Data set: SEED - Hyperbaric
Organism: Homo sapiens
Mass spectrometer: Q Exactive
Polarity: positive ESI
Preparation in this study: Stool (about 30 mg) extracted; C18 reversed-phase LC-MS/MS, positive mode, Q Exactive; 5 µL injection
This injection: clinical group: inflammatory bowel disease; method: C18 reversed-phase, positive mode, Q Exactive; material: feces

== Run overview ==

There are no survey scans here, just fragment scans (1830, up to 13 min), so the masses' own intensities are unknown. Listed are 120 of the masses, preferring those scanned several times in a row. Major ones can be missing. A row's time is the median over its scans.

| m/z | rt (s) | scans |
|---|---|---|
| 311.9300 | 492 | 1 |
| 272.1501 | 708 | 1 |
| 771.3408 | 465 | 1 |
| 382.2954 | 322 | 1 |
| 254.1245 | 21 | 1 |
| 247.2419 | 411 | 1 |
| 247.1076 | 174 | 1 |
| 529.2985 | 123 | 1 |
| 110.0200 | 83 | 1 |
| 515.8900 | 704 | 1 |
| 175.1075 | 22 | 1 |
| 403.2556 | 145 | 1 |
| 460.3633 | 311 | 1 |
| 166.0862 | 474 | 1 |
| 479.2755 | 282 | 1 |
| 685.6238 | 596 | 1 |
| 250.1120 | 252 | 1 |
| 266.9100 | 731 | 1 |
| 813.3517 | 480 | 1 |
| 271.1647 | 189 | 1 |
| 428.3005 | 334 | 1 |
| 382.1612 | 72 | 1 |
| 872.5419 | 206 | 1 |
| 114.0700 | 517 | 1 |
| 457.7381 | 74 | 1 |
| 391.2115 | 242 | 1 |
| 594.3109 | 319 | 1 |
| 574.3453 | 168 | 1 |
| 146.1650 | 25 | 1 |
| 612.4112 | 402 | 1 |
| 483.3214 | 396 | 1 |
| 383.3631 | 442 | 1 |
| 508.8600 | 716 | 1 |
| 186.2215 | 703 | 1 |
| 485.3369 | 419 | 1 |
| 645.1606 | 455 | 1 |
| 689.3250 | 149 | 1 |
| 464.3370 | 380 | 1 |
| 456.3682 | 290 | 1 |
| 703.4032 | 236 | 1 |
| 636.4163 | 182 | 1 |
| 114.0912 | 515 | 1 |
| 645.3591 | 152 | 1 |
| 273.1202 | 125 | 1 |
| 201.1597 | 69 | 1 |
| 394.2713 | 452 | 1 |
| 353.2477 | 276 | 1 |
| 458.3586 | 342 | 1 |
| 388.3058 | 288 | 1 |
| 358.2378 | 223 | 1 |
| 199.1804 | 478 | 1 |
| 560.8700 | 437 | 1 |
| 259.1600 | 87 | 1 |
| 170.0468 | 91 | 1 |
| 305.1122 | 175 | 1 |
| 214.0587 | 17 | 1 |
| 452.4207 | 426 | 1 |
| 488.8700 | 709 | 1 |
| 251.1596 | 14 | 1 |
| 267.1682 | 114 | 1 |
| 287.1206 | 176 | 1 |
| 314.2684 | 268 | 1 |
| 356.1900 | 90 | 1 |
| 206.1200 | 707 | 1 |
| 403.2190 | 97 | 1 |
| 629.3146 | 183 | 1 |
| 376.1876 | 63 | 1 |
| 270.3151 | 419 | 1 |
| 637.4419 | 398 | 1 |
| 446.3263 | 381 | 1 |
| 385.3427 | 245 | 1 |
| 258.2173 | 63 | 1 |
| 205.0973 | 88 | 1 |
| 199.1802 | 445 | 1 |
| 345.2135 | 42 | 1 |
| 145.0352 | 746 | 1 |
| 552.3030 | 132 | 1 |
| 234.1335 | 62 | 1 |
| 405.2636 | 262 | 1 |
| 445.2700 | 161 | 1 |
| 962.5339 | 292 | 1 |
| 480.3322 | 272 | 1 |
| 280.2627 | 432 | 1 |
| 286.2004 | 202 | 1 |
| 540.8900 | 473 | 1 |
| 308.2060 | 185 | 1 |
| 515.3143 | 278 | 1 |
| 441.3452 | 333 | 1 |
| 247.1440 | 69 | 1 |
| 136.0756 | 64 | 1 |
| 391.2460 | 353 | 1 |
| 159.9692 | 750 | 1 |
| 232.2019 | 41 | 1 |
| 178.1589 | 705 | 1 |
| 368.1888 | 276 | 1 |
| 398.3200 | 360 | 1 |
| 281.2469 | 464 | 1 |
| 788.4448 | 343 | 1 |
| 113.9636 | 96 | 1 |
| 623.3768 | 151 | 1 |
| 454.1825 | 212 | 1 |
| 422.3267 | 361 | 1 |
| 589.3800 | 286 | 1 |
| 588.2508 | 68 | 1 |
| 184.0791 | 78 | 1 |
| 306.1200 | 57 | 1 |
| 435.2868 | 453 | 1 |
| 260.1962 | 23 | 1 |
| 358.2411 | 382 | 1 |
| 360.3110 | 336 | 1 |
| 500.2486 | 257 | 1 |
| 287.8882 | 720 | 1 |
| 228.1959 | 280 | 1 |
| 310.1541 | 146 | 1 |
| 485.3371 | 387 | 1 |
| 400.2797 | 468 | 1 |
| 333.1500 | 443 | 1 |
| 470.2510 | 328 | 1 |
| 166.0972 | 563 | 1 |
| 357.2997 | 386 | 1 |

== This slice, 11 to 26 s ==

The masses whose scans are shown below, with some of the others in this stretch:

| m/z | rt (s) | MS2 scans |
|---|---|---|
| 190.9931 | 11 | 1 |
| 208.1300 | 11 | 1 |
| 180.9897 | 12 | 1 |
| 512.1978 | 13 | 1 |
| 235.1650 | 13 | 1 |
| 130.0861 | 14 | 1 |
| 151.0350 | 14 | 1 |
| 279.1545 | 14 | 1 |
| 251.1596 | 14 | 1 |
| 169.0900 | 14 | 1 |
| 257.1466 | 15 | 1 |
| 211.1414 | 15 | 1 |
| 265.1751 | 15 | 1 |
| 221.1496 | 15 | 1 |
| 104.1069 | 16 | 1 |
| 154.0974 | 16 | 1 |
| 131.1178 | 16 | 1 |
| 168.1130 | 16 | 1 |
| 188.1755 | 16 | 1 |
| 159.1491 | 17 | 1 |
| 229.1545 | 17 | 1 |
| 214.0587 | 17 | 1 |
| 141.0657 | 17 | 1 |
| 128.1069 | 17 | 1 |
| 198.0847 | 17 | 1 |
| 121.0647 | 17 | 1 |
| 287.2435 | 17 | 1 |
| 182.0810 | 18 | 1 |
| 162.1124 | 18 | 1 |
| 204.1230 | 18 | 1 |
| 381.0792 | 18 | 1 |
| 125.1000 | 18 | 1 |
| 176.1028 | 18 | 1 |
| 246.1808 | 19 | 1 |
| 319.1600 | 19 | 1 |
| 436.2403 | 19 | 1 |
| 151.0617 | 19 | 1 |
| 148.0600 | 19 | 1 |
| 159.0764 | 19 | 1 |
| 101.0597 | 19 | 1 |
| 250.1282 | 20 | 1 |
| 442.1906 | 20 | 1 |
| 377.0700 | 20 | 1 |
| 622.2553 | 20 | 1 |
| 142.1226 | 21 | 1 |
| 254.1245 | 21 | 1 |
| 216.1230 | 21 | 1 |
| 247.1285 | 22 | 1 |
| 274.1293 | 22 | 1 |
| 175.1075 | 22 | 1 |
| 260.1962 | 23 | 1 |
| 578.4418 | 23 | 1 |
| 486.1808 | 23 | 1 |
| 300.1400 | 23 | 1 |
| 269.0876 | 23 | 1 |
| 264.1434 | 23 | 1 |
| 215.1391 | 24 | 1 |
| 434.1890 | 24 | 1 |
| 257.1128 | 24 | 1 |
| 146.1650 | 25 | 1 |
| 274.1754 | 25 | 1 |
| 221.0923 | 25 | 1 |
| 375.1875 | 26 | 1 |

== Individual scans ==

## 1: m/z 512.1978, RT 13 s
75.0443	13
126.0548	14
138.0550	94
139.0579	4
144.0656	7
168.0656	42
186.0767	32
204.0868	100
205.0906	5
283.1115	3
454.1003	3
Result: Tentatively globo-H, CC(=O)NC1C(O)OC(CO)C(O)C1OC1OC(CO)C(O)C(O)C1OC1OC(C)C(O)C(O)C1O or a related isomer (C20H35NO15, [M+H-H2O]+). Estimated probability 0.52. Likely class: Organooxygen compounds.
Peak formulas, by exact mass:
204.0868: C8H14NO5+
186.0767: C8H12NO4+
168.0656: C8H10NO3+
144.0656: C6H10NO3+
138.0550: C7H8NO2+
126.0548: C6H8NO2+
75.0443: C3H7O2+
Possible structures for C20H35NO15 [M+H-H2O]+ (probability):
0.31 globo-H, CC(=O)NC1C(O)OC(CO)C(O)C1OC1OC(CO)C(O)C(O)C1OC1OC(C)C(O)C(O)C1O
0.08 Glycan Le-X Trisaccharide, CC(=O)NC1C(O)OC(CO)C(OC2OC(CO)C(O)C(O)C2O)C1OC1OC(C)C(O)C(O)C1O
0.06 Glycan Le-A Trisaccharide, CC(=O)NC1C(O)OC(CO)C(OC2OC(C)C(O)C(O)C2O)C1OC1OC(CO)C(O)C(O)C1O
0.55 not listed

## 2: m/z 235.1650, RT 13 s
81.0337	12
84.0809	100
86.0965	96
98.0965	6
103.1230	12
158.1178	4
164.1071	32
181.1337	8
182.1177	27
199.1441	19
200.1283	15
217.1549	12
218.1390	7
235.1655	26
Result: Likely formula C10H22N2O4 ([M+H]+, ion C10H23N2O4+). Estimated probability 0.97.
Peak formulas, by exact mass:
235.1655: C10H23N2O4+ precursor
218.1390: C10H20NO4+ (loss of NH3)
217.1549: C10H21N2O3+ (loss of H2O)
200.1283: C10H18NO3+ (loss of H2O + NH3)
199.1441: C10H19N2O2+ (loss of 2 H2O)
182.1177: C10H16NO2+ (loss of 2 H2O + NH3)
181.1337: C10H17N2O+ (loss of 3 H2O)
164.1071: C10H14NO+
158.1178: C8H16NO2+ (loss of C2H7NO2)
103.1230: C5H15N2+
98.0965: C6H12N+
86.0965: C5H12N+
84.0809: C5H10N+
81.0337: C5H5O+
Possible structures for C10H22N2O4 [M+H]+ (probability):
0.39 1-(5-aminopentylamino)-3,4,5-trihydroxypentan-2-one, NCCCCCNCC(=O)C(O)C(O)CO
0.03 NCCCCCNCC1OC(O)C(O)C1O (in silico)
0.58 not listed

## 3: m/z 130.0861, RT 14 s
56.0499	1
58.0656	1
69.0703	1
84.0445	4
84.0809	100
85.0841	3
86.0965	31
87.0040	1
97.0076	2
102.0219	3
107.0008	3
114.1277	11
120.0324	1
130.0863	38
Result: The ion is C6H12NO2+. Estimated probability 1.00. Likely class: Carboxylic acids and derivatives.
Peak formulas, by exact mass:
130.0863: C6H12NO2+ precursor
86.0965: C5H12N+ (loss of CO2)
84.0809: C5H10N+ (loss of CH2O2)
84.0445: C4H6NO+ (loss of C2H6O)

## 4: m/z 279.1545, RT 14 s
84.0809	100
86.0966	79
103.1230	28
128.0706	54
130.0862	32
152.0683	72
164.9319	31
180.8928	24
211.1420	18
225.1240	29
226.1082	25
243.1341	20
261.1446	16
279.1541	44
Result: Likely formula C11H22N2O6 ([M+H]+, ion C11H23N2O6+). Estimated probability 0.94.
Peak formulas, by exact mass:
279.1541: C11H23N2O6+ precursor
261.1446: C11H21N2O5+ (loss of H2O)
243.1341: C11H19N2O4+ (loss of 2 H2O)
226.1082: C11H16NO4+ (loss of 2 H2O + NH3)
225.1240: C11H17N2O3+ (loss of 3 H2O)
130.0862: C6H12NO2+
128.0706: C6H10NO2+
103.1230: C5H15N2+
86.0966: C5H12N+
84.0809: C5H10N+
Possible structures for C11H22N2O6 [M+H]+ (probability):
0.13 NCCCCCNC(=O)C1OC(O)C(O)C(O)C1O (in silico)
0.08 NCCCCCNC1OC(C(=O)O)C(O)C(O)C1O (in silico)
0.79 not listed

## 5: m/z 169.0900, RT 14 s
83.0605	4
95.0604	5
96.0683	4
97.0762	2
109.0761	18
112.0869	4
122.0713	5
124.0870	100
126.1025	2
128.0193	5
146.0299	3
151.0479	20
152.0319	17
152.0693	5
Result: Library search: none. No confident formula.

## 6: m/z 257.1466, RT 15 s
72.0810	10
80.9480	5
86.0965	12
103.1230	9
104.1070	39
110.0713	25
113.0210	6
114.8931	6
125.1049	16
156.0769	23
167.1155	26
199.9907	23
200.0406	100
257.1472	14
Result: Appears at about the same time as scan 2, and the two masses fit one molecule, C10H22N2O4, as [M+H]+ there and [M+Na]+ here. So this ion is probably C10H22N2NaO4+.

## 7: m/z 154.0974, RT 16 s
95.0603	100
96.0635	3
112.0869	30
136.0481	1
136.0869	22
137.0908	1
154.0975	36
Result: Tentatively N-Acetylhistamine, CC(=O)NCCc1c[nH]cn1 (C7H11N3O, [M+H]+). Estimated probability 0.58.
Peak formulas, by exact mass:
154.0975: C7H12N3O+ precursor
136.0869: C7H10N3+ (loss of H2O)
112.0869: C5H10N3+ (loss of C2H2O)
95.0603: C5H7N2+ (loss of C2H5NO)
Possible structures for C7H11N3O [M+H]+ (probability):
0.58 N-Acetylhistamine, CC(=O)NCCc1c[nH]cn1
0.42 not listed

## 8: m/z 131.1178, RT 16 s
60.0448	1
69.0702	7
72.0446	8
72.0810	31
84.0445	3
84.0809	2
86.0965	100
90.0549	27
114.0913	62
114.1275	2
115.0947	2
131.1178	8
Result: The ion is C6H15N2O+. A better scan would help confirm this. Estimated probability 0.98.
Peak formulas, by exact mass:
131.1178: C6H15N2O+ precursor
114.0913: C6H12NO+ (loss of NH3)
86.0965: C5H12N+ (loss of CH3NO)
72.0810: C4H10N+ (loss of C2H5NO)
72.0446: C3H6NO+ (loss of C3H9N)
69.0702: C5H9+ (loss of CH6N2O)
Possible structures for C6H14N2O [M+H]+ (probability):
0.16 N-acetylputrescine, CC(=O)NCCCCN
0.03 N-(5-aminopentyl)formamide, NCCCCCNC=O
0.81 not listed

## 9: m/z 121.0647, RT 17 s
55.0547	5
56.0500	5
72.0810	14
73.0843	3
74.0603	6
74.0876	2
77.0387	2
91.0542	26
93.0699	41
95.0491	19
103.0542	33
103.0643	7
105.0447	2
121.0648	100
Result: The ion is C8H9O+. Estimated probability 1.00.
Peak formulas, by exact mass:
121.0648: C8H9O+ precursor
103.0542: C8H7+ (loss of H2O)
95.0491: C6H7O+ (loss of C2H2)
93.0699: C7H9+ (loss of CO)
91.0542: C7H7+ (loss of CH2O)
77.0387: C6H5+ (loss of C2H4O)
55.0547: C4H7+ (loss of C4H2O)

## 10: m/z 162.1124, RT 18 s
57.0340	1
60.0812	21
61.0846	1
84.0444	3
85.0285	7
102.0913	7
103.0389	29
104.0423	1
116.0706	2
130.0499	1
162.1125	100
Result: The ion is C7H16NO3+. Estimated probability 1.00.
Peak formulas, by exact mass:
162.1125: C7H16NO3+ precursor
116.0706: C5H10NO2+ (loss of C2H6O)
103.0389: C4H7O3+ (loss of C3H9N)
102.0913: C5H12NO+ (loss of C2H4O2)
85.0285: C4H5O2+
84.0444: C4H6NO+
60.0812: C3H10N+

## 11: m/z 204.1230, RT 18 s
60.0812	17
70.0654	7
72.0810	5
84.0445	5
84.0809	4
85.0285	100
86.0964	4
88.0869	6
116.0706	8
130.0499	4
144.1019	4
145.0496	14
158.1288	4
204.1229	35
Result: The ion is C9H18NO4+. Estimated probability 1.00.
Peak formulas, by exact mass:
204.1229: C9H18NO4+ precursor
145.0496: C6H9O4+ (loss of C3H9N)
116.0706: C5H10NO2+ (loss of C4H8O2)
86.0964: C5H12N+
85.0285: C4H5O2+
84.0445: C4H6NO+
72.0810: C4H10N+
70.0654: C4H8N+
60.0812: C3H10N+

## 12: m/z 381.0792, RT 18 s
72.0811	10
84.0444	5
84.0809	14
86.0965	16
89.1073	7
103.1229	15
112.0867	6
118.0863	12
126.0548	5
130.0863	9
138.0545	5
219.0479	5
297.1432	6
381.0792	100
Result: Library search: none. No confident formula. Low-mass fragments fit 130.0863 C6H12NO2+, 126.0548 C6H8NO2+, 118.0863 C5H12NO2+, 112.0867 C5H10N3+, 103.1229 C5H15N2+, 89.1073 C4H13N2+, 86.0965 C5H12N+, 84.0809 C5H10N+, 84.0444 C4H6NO+, 72.0811 C4H10N+. Commonly read as 86.0965 (leucine or isoleucine immonium), 84.0809 (lysine or pipecolate immonium), 84.0444 (glutamate or glutamine fragment), though other structures fit.

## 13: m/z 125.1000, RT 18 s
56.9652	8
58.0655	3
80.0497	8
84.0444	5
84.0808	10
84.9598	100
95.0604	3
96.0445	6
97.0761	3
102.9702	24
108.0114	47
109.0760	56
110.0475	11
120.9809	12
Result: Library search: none. No confident formula.

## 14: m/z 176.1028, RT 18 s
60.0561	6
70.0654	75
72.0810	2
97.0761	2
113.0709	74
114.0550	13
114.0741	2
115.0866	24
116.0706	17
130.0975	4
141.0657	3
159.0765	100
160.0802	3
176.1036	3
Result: Neutral formula C6H13N3O3 ([M+H]+); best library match Citrulline, SMILES C(CCC(N)C(=O)O)NC(N)=O.
Peak formulas, by exact mass:
176.1036: C6H14N3O3+ precursor
159.0765: C6H11N2O3+ (loss of NH3)
141.0657: C6H9N2O2+ (loss of H2O + NH3)
130.0975: C5H12N3O+ (loss of CH2O2)
116.0706: C5H10NO2+ (*CCCC(N)C(=O)O)
115.0866: C5H11N2O+ (loss of CH3NO2)
114.0550: C5H8NO2+ (loss of CH6N2O)
113.0709: C5H9N2O+ (loss of CH5NO2)
97.0761: C5H9N2+ (loss of CH5NO3)
70.0654: C4H8N+

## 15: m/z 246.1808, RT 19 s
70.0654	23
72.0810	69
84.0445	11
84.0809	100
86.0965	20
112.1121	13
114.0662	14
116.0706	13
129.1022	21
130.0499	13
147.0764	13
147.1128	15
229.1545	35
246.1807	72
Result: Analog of Lysyl-Isoleucine (CCC(C)C(NC(=O)C(N)CCCCN)C(=O)O); mass difference -14.0157, -CH2. So [M+H]+ of C11H23N3O3. The scaffold is a hypothesis.
Peak formulas, by exact mass:
246.1807: C11H24N3O3+ precursor
229.1545: C11H21N2O3+ (loss of NH3)
147.1128: C6H15N2O2+ (loss of C5H9NO)
147.0764: C5H11N2O3+ (loss of C6H13N)
130.0499: C5H8NO3+
129.1022: C6H13N2O+
116.0706: C5H10NO2+
86.0965: C5H12N+
84.0809: C5H10N+
84.0445: C4H6NO+
72.0810: C4H10N+
70.0654: C4H8N+

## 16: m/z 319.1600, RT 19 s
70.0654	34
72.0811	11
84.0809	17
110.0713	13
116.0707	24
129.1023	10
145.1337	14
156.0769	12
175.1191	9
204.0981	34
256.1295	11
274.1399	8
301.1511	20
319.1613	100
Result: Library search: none. Ranked ion formulas (unconfirmed): C12H23N4O6+ 0.80. The first would be C12H22N4O6 as [M+H]+. If C12H23N4O6+: peaks explained: 301.1511 C12H21N4O5+, 274.1399 C11H20N3O5+, 256.1295 C11H18N3O4+, 204.0981 C7H14N3O4+, 175.1191 C6H15N4O2+, 156.0769 C6H10N3O2+, 145.1337 C7H17N2O+, 129.1023 C6H13N2O+, 116.0707 C5H10NO2+, 110.0713 C5H8N3+, 84.0809 C5H10N+, 72.0811 C4H10N+, 70.0654 C4H8N+. Mass differences fit CH3NO to 274.1399.

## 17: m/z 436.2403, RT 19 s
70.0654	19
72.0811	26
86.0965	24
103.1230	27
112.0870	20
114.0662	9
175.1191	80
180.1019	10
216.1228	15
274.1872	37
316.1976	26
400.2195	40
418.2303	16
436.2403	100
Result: Likely formula C17H33N5O8 ([M+H]+, ion C17H34N5O8+). Estimated probability 0.88. Likely class: Carboxylic acids and derivatives.
Peak formulas, by exact mass:
436.2403: C17H34N5O8+ precursor
418.2303: C17H32N5O7+ (loss of H2O)
400.2195: C17H30N5O6+ (loss of 2 H2O)
316.1976: C13H26N5O4+
274.1872: C11H24N5O3+
216.1228: C10H18NO4+
180.1019: C10H14NO2+
175.1191: C6H15N4O2+
114.0662: C4H8N3O+
112.0870: C5H10N3+
103.1230: C5H15N2+
86.0965: C5H12N+
72.0811: C4H10N+
70.0654: C4H8N+

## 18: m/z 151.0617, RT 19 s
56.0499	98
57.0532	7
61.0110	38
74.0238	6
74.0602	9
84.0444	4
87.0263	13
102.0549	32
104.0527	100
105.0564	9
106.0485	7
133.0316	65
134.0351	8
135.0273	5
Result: Best ion formula, uncertain: C6H7N4O+. Much of the strong signal is not assigned to this ion.

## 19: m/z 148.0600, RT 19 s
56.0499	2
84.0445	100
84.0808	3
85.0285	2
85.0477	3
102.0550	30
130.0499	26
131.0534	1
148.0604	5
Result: C5H9NO4, seen as [M+H]+. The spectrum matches glutamic acid, NC(CCC(=O)O)C(=O)O (MSI level 2). Compound class: Organic acids and derivatives / Carboxylic acids and derivatives.
Peak formulas, by exact mass:
148.0604: C5H10NO4+ precursor
130.0499: C5H8NO3+ (loss of H2O)
102.0550: C4H8NO2+ (loss of CH2O2)
85.0285: C4H5O2+ (loss of CH5NO2)
84.0445: C4H6NO+ (loss of CH2O2 + H2O)
56.0499: C3H6N+ (loss of C2H4O4)

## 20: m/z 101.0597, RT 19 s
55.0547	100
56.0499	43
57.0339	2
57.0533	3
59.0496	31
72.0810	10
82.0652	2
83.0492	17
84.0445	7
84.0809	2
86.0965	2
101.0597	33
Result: The ion is C5H9O2+. Possibly formed in the source. Estimated probability 1.00.
Peak formulas, by exact mass:
101.0597: C5H9O2+ precursor
83.0492: C5H7O+ (loss of H2O)
59.0496: C3H7O+ (loss of C2H2O)
55.0547: C4H7+ (loss of CH2O2)

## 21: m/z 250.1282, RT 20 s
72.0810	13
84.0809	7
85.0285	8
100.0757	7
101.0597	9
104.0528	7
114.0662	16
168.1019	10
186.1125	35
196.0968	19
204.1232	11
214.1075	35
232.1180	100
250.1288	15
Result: Likely formula C10H19NO6 ([M+H]+, ion C10H20NO6+). Estimated probability 0.92.
Peak formulas, by exact mass:
250.1288: C10H20NO6+ precursor
232.1180: C10H18NO5+ (loss of H2O)
214.1075: C10H16NO4+ (loss of 2 H2O)
204.1232: C9H18NO4+ (loss of CH2O2)
196.0968: C10H14NO3+ (loss of 3 H2O)
186.1125: C9H16NO3+ (loss of CH2O2 + H2O)
168.1019: C9H14NO2+
101.0597: C5H9O2+
100.0757: C5H10NO+
85.0285: C4H5O2+
84.0809: C5H10N+
72.0810: C4H10N+
Possible structures for C10H19NO6 [M+H]+ (probability):
0.12 CC(C)C(NCC1(O)OCC(O)C1O)C(=O)O (in silico)
0.08 CC(C)C(NCC(=O)C(O)C(O)CO)C(=O)O
0.80 not listed

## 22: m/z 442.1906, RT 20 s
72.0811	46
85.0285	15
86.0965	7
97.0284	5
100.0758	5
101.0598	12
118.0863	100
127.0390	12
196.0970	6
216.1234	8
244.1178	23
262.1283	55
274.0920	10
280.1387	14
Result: Likely formula C17H31NO12 ([M+H]+, ion C17H32NO12+). Estimated probability 0.96.
Peak formulas, by exact mass:
280.1387: C11H22NO7+
262.1283: C11H20NO6+
244.1178: C11H18NO5+
216.1234: C10H18NO4+
196.0970: C10H14NO3+
127.0390: C6H7O3+
118.0863: C5H12NO2+
101.0598: C5H9O2+
100.0758: C5H10NO+
97.0284: C5H5O2+
86.0965: C5H12N+
85.0285: C4H5O2+
72.0811: C4H10N+

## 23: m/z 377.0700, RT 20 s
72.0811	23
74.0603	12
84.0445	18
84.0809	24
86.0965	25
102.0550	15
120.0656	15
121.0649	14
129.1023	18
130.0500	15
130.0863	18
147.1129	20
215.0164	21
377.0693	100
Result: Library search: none. No confident formula. Mass differences fit C6H10O5 to 215.0164. Low-mass fragments fit 147.1129 C6H15N2O2+, 130.0863 C6H12NO2+, 130.0500 C5H8NO3+, 129.1023 C6H13N2O+, 121.0649 C8H9O+, 120.0656 C4H10NO3+, 102.0550 C4H8NO2+, 86.0965 C5H12N+, 84.0809 C5H10N+, 84.0445 C4H6NO+, 74.0603 C3H8NO+, 72.0811 C4H10N+. Commonly read as 86.0965 (leucine or isoleucine immonium), 84.0809 (lysine or pipecolate immonium), 84.0445 (glutamate or glutamine fragment), though other structures fit.

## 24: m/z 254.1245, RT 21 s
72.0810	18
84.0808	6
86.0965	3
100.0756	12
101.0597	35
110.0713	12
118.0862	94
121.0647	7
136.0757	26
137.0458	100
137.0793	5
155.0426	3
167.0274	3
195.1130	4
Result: Tentatively Didanosine, O=c1nc[nH]c2c1ncn2C1CCC(CO)O1 (C10H12N4O3, [M+NH4]+). A better scan would help confirm this. Estimated probability 0.60.
Peak formulas, by exact mass:
137.0458: C5H5N4O+
136.0757: C8H10NO+
118.0862: C5H12NO2+
110.0713: C5H8N3+
101.0597: C5H9O2+
100.0756: C5H10NO+
84.0808: C5H10N+
72.0810: C4H10N+
Possible structures for C10H12N4O3 [M+NH4]+ (probability):
0.60 Didanosine, O=c1nc[nH]c2c1ncn2C1CCC(CO)O1
0.40 not listed

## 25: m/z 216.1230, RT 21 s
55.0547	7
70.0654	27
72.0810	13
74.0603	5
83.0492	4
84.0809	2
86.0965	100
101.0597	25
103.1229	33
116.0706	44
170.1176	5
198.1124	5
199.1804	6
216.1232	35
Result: The ion is C10H18NO4+. Estimated probability 1.00. Likely class: Carboxylic acids and derivatives.
Peak formulas, by exact mass:
216.1232: C10H18NO4+ precursor
198.1124: C10H16NO3+ (loss of H2O)
170.1176: C9H16NO2+ (loss of CH2O2)
116.0706: C5H10NO2+
101.0597: C5H9O2+
86.0965: C5H12N+
74.0603: C3H8NO+
72.0810: C4H10N+
70.0654: C4H8N+
55.0547: C4H7+

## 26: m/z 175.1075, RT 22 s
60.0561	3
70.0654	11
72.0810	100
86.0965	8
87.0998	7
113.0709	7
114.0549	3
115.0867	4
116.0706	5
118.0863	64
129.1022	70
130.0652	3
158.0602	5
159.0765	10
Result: Neutral formula C7H14N2O3 ([M+H]+); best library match Gly-Val, SMILES CC(C)C(NC(=O)CN)C(=O)O.
Peak formulas, by exact mass:
159.0765: C6H11N2O3+ (loss of CH4)
129.1022: C6H13N2O+ (loss of CH2O2)
118.0863: C5H12NO2+ (*NC(C(=O)O)C(C)C)
116.0706: C5H10NO2+ (*NC(C(=O)O)C(C)C)
115.0867: C5H11N2O+ (loss of C2H4O2)
114.0549: C5H8NO2+ (loss of C2H7NO)
113.0709: C5H9N2O+ (loss of C2H6O2)
86.0965: C5H12N+ (loss of C2H3NO3)
72.0810: C4H10N+ valine immonium
70.0654: C4H8N+

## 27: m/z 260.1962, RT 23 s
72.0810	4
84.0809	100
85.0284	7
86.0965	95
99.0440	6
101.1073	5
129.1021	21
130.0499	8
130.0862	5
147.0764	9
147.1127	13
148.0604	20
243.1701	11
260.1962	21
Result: Likely formula C12H25N3O3 ([M+H]+, ion C12H26N3O3+). Estimated probability 0.98. Likely class: Carboxylic acids and derivatives.
Peak formulas, by exact mass:
260.1962: C12H26N3O3+ precursor
243.1701: C12H23N2O3+ (loss of NH3)
147.1127: C6H15N2O2+
147.0764: C5H11N2O3+
130.0862: C6H12NO2+
130.0499: C5H8NO3+
129.1021: C6H13N2O+
101.1073: C5H13N2+
99.0440: C5H7O2+
86.0965: C5H12N+
85.0284: C4H5O2+
84.0809: C5H10N+
72.0810: C4H10N+
Possible structures for C12H25N3O3 [M+H]+ (probability):
0.17 isoleucyl-lysine, CCC(C)C(N)C(=O)NC(CCCCN)C(=O)O
0.10 leucyllysine, CC(C)CC(N)C(=O)NC(CCCCN)C(=O)O
0.04 H-Lys-Leu-OH, CC(C)CC(NC(=O)C(N)CCCCN)C(=O)O
0.04 Lysyl-Isoleucine, CCC(C)C(NC(=O)C(N)CCCCN)C(=O)O
0.65 not listed

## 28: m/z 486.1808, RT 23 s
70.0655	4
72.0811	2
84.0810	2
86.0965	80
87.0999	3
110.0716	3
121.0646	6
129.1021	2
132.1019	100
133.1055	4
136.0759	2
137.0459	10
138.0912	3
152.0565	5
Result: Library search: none. No confident formula. Low-mass fragments fit 137.0459 C5H5N4O+, 132.1019 C6H14NO2+, 121.0646 C8H9O+, 86.0965 C5H12N+. Commonly read as 86.0965 (leucine or isoleucine immonium), though other structures fit.

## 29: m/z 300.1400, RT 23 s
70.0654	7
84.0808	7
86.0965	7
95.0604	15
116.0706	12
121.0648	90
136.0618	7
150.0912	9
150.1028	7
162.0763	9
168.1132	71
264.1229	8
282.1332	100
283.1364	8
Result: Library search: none. No confident formula. Low-mass fragments fit 162.0763 C6H12NO4+, 150.0912 C9H12NO+, 136.0618 C5H6N5+, 121.0648 C8H9O+, 116.0706 C5H10NO2+, 95.0604 C5H7N2+, 86.0965 C5H12N+, 84.0808 C5H10N+, 70.0654 C4H8N+.

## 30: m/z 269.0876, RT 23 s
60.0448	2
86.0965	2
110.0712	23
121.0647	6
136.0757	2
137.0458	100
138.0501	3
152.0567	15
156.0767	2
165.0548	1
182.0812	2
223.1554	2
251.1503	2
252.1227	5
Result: Likely Inosine, O=c1nc[nH]c2c1ncn2C1OC(CO)C(O)C1O (C10H12N4O5, [M+H]+). Estimated probability 0.82. Likely class: Purine nucleosides.
Peak formulas, by exact mass:
137.0458: C5H5N4O+ (*n1cnc2c(=O)nc[nH]c21)
121.0647: C8H9O+
110.0712: C5H8N3+
Possible structures for C10H12N4O5 [M+H]+ (probability):
0.82 Inosine, O=c1nc[nH]c2c1ncn2C1OC(CO)C(O)C1O
0.18 not listed

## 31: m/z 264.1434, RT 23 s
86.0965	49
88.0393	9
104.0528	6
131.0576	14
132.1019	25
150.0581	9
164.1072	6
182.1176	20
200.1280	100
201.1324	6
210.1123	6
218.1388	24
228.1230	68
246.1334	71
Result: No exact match. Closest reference: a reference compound, CC(C)(C)C(N)C(=O)OCC(=O)C(O)C(O)C(O)CO ([M+H]+ 294.1547), shifted by -30.0106 (-CH2O). Formula C11H21NO6, [M+H]+. The link is tentative.
Peak formulas, by exact mass:
246.1334: C11H20NO5+ (loss of H2O)
228.1230: C11H18NO4+ (loss of 2 H2O)
218.1388: C10H20NO4+ (loss of CH2O2)
210.1123: C11H16NO3+ (loss of 3 H2O)
200.1280: C10H18NO3+ (loss of CH2O2 + H2O)
182.1176: C10H16NO2+
164.1072: C10H14NO+
132.1019: C6H14NO2+
86.0965: C5H12N+

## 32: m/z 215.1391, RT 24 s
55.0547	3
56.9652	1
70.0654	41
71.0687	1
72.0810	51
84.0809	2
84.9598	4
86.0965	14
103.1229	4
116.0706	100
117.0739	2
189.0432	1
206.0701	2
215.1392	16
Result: Valylproline, C10H18N2O3, [M+H]+, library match (level 2). SMILES CC(C)C(N)C(=O)N1CCCC1C(=O)O. Compound class: Organic acids and derivatives > Carboxylic acids and derivatives.
Peak formulas, by exact mass:
215.1392: C10H19N2O3+ precursor
116.0706: C5H10NO2+ (*N1CCCC1C(=O)O)
86.0965: C5H12N+
84.0809: C5H10N+
72.0810: C4H10N+ valine immonium
70.0654: C4H8N+ pyrrolinium (proline/pyrrolidine immonium)
55.0547: C4H7+

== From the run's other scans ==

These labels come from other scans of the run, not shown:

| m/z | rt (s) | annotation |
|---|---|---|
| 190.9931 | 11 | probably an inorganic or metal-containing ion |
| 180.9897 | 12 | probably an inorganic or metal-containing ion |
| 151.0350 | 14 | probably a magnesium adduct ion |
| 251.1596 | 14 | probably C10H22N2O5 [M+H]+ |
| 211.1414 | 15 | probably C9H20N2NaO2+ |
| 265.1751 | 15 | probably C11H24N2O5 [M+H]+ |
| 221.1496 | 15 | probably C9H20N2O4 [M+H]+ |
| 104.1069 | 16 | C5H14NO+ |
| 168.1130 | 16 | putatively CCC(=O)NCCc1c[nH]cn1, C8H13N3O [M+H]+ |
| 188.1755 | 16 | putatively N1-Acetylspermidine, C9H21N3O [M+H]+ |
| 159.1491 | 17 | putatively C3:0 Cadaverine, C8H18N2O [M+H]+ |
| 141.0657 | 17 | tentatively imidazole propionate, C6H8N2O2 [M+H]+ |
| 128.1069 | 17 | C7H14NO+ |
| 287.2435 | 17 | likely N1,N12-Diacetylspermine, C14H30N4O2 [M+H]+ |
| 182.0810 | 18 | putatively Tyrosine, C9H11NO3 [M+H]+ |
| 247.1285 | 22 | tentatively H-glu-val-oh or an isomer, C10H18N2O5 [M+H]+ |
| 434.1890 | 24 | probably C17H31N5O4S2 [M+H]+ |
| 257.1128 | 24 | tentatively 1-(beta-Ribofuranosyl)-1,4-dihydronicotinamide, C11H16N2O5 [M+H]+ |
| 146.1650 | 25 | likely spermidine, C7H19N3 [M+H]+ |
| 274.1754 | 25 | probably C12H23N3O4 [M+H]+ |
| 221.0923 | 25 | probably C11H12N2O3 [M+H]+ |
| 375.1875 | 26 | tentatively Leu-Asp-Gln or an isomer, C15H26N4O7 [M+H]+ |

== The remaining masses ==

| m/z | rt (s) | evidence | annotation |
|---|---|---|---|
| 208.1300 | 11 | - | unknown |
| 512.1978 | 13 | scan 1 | tentatively globo-H or an isomer, C20H35NO15 [M+H-H2O]+ |
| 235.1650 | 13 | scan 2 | probably C10H22N2O4 [M+H]+ |
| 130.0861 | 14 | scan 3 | C6H12NO2+ |
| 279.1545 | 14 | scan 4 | probably C11H22N2O6 [M+H]+ |
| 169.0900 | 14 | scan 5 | unknown |
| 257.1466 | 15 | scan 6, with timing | probably [M+Na]+ of the molecule that gives 235.1650 (C10H22N2O4) |
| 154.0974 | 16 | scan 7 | tentatively N-Acetylhistamine, C7H11N3O [M+H]+ |
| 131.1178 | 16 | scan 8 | probably C6H15N2O+ |
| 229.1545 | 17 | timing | probably [M+H-NH3]+ of the molecule that gives 246.1808 (C11H23N3O3) |
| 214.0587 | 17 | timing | probably [M+K]+ of the molecule that gives 176.1028 (putatively Citrulline) |
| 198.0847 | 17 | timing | probably [M+Na]+ of the molecule that gives 176.1028 (putatively Citrulline) |
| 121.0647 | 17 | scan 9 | C8H9O+ |
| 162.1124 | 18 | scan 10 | C7H16NO3+ |
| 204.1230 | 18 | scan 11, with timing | probably [M+H-NH3]+ of the molecule that gives 221.1496 (C9H20N2O4) |
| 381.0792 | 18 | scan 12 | unknown |
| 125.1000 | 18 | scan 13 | unknown |
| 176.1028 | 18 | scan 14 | putatively Citrulline, C6H13N3O3 [M+H]+ |
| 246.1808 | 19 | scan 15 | probably C11H23N3O3 [M+H]+ |
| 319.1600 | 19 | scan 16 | unknown |
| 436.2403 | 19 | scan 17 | probably C17H33N5O8 [M+H]+ |
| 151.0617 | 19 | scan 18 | tentatively C6H7N4O+ (the spectrum may be mixed) |
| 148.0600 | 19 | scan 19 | putatively glutamic acid, C5H9NO4 [M+H]+ |
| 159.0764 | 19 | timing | probably [M+H-NH3]+ of the molecule that gives 176.1028 (putatively Citrulline) |
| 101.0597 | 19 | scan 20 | C5H9O2+ |
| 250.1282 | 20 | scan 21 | probably C10H19NO6 [M+H]+ |
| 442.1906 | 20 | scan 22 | probably C17H31NO12 [M+H]+ |
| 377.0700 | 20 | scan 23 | unknown |
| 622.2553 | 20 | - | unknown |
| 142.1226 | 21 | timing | probably [M+H-NH3]+ of the molecule that gives 159.1491 (putatively C3:0 Cadaverine) |
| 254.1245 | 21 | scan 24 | tentatively Didanosine, C10H12N4O3 [M+NH4]+ |
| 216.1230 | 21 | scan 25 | C10H18NO4+ |
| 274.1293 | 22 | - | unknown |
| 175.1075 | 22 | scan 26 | putatively Gly-Val, C7H14N2O3 [M+H]+ |
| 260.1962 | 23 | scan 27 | probably C12H25N3O3 [M+H]+ |
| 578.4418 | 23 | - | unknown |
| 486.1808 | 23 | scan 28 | unknown |
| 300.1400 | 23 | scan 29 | unknown |
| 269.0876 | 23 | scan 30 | likely Inosine, C10H12N4O5 [M+H]+ |
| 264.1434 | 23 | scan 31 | probably C11H21NO6 [M+H]+ |
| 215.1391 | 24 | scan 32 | putatively Valylproline, C10H18N2O3 [M+H]+ |

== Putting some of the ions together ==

- At 13 s, 2 masses probably come from one molecule, C10H22N2O4: 235.1650 [M+H]+ and 257.1466 [M+Na]+.
- At 15 s, 2 masses probably come from one molecule, C9H20N2O4: 221.1496 [M+H]+ and 204.1230 [M+H-NH3]+.
- At 17 s, 2 masses probably come from one molecule, putatively C3:0 Cadaverine (C8H18N2O): 159.1491 [M+H]+ and 142.1226 [M+H-NH3]+.
- At 18 s, 4 masses probably come from one molecule, putatively Citrulline (C6H13N3O3): 176.1028 [M+H]+, 198.0847 [M+Na]+, 214.0587 [M+K]+ and 159.0764 [M+H-NH3]+.
- At 19 s, 2 masses probably come from one molecule, C11H23N3O3: 246.1808 [M+H]+ and 229.1545 [M+H-NH3]+.